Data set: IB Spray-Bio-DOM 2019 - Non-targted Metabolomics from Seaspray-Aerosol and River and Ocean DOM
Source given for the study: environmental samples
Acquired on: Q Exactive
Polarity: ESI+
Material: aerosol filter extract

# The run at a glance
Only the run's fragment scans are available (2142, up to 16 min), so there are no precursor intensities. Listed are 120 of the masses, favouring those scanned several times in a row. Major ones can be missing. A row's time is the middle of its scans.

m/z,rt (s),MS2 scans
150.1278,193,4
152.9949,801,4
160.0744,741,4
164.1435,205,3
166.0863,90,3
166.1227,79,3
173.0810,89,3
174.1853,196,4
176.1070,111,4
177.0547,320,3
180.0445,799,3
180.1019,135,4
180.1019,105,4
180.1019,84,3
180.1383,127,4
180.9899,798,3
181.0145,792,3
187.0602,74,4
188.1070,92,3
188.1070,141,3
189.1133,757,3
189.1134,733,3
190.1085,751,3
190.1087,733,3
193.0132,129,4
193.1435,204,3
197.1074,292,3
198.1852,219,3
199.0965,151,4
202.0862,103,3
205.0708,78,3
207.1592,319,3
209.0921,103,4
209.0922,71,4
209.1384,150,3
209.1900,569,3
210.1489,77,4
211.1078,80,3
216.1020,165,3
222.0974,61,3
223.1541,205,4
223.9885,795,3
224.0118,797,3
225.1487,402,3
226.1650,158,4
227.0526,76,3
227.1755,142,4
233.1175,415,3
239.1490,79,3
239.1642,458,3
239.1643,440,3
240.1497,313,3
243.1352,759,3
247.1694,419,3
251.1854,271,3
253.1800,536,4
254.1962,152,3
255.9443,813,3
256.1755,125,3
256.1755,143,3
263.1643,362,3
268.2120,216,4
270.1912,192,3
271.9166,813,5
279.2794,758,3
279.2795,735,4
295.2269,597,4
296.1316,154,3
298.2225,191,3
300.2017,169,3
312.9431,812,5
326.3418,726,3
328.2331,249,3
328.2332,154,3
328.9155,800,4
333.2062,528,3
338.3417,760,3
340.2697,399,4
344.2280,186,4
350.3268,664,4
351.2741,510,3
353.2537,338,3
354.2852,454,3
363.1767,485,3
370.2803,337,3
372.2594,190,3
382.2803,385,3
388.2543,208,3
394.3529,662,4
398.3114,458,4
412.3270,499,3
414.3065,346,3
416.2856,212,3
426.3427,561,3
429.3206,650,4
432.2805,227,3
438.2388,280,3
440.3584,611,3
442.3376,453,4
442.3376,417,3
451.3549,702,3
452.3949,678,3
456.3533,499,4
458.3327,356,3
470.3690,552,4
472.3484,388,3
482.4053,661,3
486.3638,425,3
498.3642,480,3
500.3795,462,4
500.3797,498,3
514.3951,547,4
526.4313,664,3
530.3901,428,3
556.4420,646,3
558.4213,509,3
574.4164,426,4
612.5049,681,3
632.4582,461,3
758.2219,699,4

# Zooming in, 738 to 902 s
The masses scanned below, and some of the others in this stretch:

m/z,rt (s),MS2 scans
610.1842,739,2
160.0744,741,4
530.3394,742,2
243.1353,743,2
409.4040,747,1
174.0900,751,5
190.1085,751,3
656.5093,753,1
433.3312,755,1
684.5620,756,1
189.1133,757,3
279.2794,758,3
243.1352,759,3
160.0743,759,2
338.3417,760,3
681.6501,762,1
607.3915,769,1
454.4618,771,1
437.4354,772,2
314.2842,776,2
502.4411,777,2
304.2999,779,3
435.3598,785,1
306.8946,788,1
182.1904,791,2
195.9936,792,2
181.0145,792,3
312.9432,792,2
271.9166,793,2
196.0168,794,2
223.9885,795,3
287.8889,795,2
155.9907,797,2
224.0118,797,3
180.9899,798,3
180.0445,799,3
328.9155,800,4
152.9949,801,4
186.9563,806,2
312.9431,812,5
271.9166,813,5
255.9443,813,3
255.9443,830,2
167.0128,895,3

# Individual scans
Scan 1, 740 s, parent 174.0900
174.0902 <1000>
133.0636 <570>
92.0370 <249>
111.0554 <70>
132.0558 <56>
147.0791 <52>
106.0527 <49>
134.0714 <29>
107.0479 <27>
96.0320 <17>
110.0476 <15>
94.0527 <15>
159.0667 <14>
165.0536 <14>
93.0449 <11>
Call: Small ions: 134.0714 C7H8N3+, 132.0558 C7H6N3+.

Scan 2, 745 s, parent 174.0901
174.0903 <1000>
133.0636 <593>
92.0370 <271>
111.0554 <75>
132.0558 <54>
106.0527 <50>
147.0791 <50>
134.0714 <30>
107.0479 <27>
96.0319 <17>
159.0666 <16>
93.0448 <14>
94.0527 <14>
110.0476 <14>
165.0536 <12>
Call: Small ions: 134.0714 C7H8N3+, 132.0558 C7H6N3+.

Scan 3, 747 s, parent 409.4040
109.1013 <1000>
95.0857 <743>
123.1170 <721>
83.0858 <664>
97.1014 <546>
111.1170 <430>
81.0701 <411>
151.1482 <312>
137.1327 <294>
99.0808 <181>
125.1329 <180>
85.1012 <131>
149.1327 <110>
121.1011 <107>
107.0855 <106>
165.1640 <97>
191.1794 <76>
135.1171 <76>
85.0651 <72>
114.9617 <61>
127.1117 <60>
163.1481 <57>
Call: Level 4: C27H52O2 | [M+H]+.
Peaks:
191.1794: C14H23+
165.1640: C12H21+
163.1481: C12H19+
151.1482: C11H19+
149.1327: C11H17+
137.1327: C10H17+
135.1171: C10H15+
127.1117: C8H15O+
125.1329: C9H17+
123.1170: C9H15+
121.1011: C9H13+
111.1170: C8H15+
109.1013: C8H13+
107.0855: C8H11+
99.0808: C6H11O+
97.1014: C7H13+
95.0857: C7H11+
85.1012: C6H13+
85.0651: C5H9O+
83.0858: C6H11+
81.0701: C6H9+

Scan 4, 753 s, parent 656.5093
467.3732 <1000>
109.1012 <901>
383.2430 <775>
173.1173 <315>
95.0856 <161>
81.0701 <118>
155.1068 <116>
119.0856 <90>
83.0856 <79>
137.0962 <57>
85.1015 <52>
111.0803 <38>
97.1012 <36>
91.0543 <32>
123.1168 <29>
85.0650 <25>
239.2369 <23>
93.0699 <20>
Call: Ion formula probably C37H70NO8+.
Peaks:
467.3732: C28H51O5+
383.2430: C21H35O6+
173.1173: C9H17O3+
155.1068: C9H15O2+
137.0962: C9H13O+
119.0856: C9H11+
109.1012: C8H13+
95.0856: C7H11+
85.1015: C6H13+
83.0856: C6H11+
81.0701: C6H9+

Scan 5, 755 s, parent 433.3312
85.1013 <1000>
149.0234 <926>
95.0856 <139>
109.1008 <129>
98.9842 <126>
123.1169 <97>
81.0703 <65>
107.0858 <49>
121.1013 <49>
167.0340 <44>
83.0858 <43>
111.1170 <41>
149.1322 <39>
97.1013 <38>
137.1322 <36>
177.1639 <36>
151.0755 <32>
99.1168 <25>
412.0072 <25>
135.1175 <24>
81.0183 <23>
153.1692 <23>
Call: Ion C27H45O4+, likely [M+H]+ of C27H44O4; structure open.
Peaks:
167.0340: C8H7O4+
149.0234: C8H5O3+
123.1169: C9H15+
121.1013: C9H13+
111.1170: C8H15+
109.1008: C8H13+
107.0858: C8H11+
95.0856: C7H11+
85.1013: C6H13+
83.0858: C6H11+
81.0703: C6H9+

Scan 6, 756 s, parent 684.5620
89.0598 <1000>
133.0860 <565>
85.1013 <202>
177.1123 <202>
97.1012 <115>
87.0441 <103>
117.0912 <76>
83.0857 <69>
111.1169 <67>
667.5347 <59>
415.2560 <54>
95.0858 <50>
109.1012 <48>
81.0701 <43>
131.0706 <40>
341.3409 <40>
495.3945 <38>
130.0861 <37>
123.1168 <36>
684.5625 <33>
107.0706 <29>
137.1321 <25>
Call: Likely CCCCCCCCCCCCCCCCCCOCCOCCOCCOCCOCCOCCOCCOCCOCCO or a close isomer (C36H74O10, [M+NH4]+).
Peaks:
684.5625: C36H78NO10+ (precursor)
667.5347: C36H75O10+ (loss of NH3)
131.0706: C6H11O3+
117.0912: C6H13O2+
111.1169: C8H15+
109.1012: C8H13+
97.1012: C7H13+
95.0858: C7H11+
87.0441: C4H7O2+
85.1013: C6H13+
83.0857: C6H11+
81.0701: C6H9+

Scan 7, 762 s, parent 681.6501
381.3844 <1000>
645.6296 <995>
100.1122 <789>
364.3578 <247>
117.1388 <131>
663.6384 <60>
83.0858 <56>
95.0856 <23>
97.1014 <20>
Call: Tentatively CCCCCCC(O)CCCCCCCCCCC(=O)NCCCCCCNC(=O)CCCCCCCCCCC(O)CCCCCC or a related isomer (C42H84N2O4, [M+H]+).
Peaks:
663.6384: C42H83N2O3+ (loss of H2O)
645.6296: C42H81N2O2+ (loss of 2 H2O)
381.3844: C24H49N2O+
364.3578: C24H46NO+
117.1388: C6H17N2+
100.1122: C6H14N+
83.0858: C6H11+

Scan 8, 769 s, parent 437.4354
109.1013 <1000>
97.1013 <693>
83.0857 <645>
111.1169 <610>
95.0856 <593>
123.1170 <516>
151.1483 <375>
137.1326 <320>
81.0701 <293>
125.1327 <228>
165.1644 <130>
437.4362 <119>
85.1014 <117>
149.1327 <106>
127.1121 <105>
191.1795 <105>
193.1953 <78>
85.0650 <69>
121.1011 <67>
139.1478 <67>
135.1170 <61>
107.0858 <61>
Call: Composition C29H57O2+; not identified further.
Peaks:
437.4362: C29H57O2+ (precursor)
193.1953: C14H25+
191.1795: C14H23+
165.1644: C12H21+
151.1483: C11H19+
149.1327: C11H17+
139.1478: C10H19+
137.1326: C10H17+
135.1170: C10H15+
127.1121: C8H15O+
125.1327: C9H17+
123.1170: C9H15+
121.1011: C9H13+
111.1169: C8H15+
109.1013: C8H13+
107.0858: C8H11+
97.1013: C7H13+
95.0856: C7H11+
85.1014: C6H13+
85.0650: C5H9O+
83.0857: C6H11+
81.0701: C6H9+

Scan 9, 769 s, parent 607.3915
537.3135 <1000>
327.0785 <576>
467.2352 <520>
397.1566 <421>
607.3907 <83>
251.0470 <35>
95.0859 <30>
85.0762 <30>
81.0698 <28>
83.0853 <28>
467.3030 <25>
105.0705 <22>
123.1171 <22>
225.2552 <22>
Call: Ion C38H56O4P+, likely [M+H]+ of C38H55O4P; structure open.
Chance of each structure for C38H55O4P [M+H]+:
CCC(C)(C)c1ccc(OP(=O)(Oc2ccccc2)Oc2ccc(C(C)(C)CC)cc2C(C)(C)CC)c(C(C)(C)CC)c1 (in silico): 11%
CCC(C)(C)c1ccc(OP(=O)(Oc2ccc(C(C)(C)CC)cc2)Oc2ccc(C(C)(C)CC)cc2C(C)(C)CC)cc1 (in silico): 5%
something else: 84%
Peaks:
607.3907: C38H56O4P+ (precursor)
537.3135: C33H46O4P+ (loss of C5H10)
467.2352: C28H36O4P+
397.1566: C23H26O4P+
327.0785: C18H16O4P+

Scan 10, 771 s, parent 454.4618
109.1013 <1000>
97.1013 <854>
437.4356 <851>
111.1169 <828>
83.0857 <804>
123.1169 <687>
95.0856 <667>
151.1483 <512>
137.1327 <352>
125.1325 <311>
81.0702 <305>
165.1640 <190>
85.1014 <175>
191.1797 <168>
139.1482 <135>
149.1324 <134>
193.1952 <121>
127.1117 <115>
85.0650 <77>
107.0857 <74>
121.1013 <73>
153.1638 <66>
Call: Composition C29H60NO2+; not identified further.
Peaks:
437.4356: C29H57O2+ (loss of NH3)
193.1952: C14H25+
191.1797: C14H23+
165.1640: C12H21+
153.1638: C11H21+
151.1483: C11H19+
149.1324: C11H17+
139.1482: C10H19+
137.1327: C10H17+
127.1117: C8H15O+
125.1325: C9H17+
123.1169: C9H15+
121.1013: C9H13+
111.1169: C8H15+
109.1013: C8H13+
107.0857: C8H11+
97.1013: C7H13+
95.0856: C7H11+
85.1014: C6H13+
85.0650: C5H9O+
83.0857: C6H11+
81.0702: C6H9+

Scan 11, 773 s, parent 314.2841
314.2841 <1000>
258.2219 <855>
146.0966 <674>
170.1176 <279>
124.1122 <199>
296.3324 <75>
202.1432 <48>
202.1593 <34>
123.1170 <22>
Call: Composition C22H36N+; not identified further.
Peaks:
314.2841: C22H36N+ (precursor)
258.2219: C18H28N+ (loss of C4H8)
146.0966: C10H12N+
124.1122: C8H14N+

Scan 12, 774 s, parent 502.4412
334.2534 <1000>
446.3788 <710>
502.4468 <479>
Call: Losses from the precursor: C4H8 to 446.3788. Ranked ion formulas (unconfirmed): C36H56N+, score 0.89. If C36H56N+: assigned ions: 446.3788 C32H48N+, 334.2534 C24H32N+.

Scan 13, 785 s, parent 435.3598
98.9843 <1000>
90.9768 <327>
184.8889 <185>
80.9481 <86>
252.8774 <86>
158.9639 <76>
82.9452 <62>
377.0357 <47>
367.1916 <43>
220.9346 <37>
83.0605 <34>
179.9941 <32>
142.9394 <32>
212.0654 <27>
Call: Ion C24H52O4P+, likely [M+H]+ of C24H51O4P; structure open.
Chance of each structure for C24H51O4P [M+H]+:
Tris(2-ethylhexyl)phosphate, CCCCC(CC)COP(=O)(OCC(CC)CCCC)OCC(CC)CCCC: 43%
didodecyl hydrogen phosphate, CCCCCCCCCCCCOP(=O)(O)OCCCCCCCCCCCC: 3%
something else: 54%
Peaks:
98.9843: H4O4P+

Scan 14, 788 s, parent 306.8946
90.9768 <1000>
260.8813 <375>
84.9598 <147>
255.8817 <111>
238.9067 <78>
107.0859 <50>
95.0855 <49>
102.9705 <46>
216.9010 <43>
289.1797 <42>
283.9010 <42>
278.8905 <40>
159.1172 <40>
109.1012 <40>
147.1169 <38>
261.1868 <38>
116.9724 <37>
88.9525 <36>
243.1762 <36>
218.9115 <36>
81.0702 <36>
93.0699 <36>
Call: Reads as inorganic or metal-containing ion.

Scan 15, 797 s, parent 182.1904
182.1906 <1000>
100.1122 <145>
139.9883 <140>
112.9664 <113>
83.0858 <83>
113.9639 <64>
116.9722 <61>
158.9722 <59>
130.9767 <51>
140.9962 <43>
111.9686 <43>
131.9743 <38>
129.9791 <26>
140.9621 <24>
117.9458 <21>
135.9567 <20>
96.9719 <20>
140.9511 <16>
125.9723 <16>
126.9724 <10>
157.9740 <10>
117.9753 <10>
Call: Ion formula probably C12H24N+.

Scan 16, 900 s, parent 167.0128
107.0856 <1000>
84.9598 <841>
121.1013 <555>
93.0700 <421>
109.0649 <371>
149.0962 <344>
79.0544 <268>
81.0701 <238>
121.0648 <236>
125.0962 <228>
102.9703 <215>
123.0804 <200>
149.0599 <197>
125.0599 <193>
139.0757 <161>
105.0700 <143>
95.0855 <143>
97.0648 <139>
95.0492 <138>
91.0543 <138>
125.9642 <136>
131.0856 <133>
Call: Reads as inorganic or metal-containing ion. A better scan would help confirm this.

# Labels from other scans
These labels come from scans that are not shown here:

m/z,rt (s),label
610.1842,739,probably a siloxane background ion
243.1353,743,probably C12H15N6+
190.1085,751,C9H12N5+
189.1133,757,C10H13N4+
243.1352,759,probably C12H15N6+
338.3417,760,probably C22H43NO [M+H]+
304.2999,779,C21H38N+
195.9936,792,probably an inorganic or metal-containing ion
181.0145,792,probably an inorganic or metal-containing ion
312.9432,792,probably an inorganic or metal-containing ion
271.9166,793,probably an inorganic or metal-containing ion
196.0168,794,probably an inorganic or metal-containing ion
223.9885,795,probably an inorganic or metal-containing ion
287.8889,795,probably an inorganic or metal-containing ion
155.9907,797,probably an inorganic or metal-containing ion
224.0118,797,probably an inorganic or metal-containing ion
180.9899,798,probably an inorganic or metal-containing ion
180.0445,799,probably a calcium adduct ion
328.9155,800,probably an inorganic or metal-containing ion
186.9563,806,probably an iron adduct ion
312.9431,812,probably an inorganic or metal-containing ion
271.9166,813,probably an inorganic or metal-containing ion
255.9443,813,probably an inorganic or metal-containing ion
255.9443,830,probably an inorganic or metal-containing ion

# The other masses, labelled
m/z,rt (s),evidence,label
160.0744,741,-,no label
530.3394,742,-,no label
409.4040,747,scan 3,probably C27H52O2 [M+H]+
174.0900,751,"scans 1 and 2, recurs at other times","no label (perhaps background, or a peak's tail)"
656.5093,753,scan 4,tentatively C37H70NO8+
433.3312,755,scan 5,probably C27H44O4 [M+H]+
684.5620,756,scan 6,"likely CCCCCCCCCCCCCCCCCCOCCOCCOCCOCCOCCOCCOCCOCCOCCO or an isomer, C36H74O10 [M+NH4]+, usually a lab contaminant"
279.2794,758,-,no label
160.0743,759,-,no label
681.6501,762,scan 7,"tentatively CCCCCCC(O)CCCCCCCCCCC(=O)NCCCCCCNC(=O)CCCCCCCCCCC(O)CCCCCC or an isomer, C42H84N2O4 [M+H]+, usually a lab contaminant"
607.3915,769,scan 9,probably C38H55O4P [M+H]+
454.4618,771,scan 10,C29H60NO2+
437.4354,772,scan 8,C29H57O2+
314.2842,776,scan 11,C22H36N+
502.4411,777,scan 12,no label
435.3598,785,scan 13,probably C24H51O4P [M+H]+
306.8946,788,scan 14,probably an inorganic or metal-containing ion
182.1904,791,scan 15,tentatively C12H24N+
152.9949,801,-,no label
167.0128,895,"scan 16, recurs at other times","probably an inorganic or metal-containing ion (perhaps background, or a peak's tail)"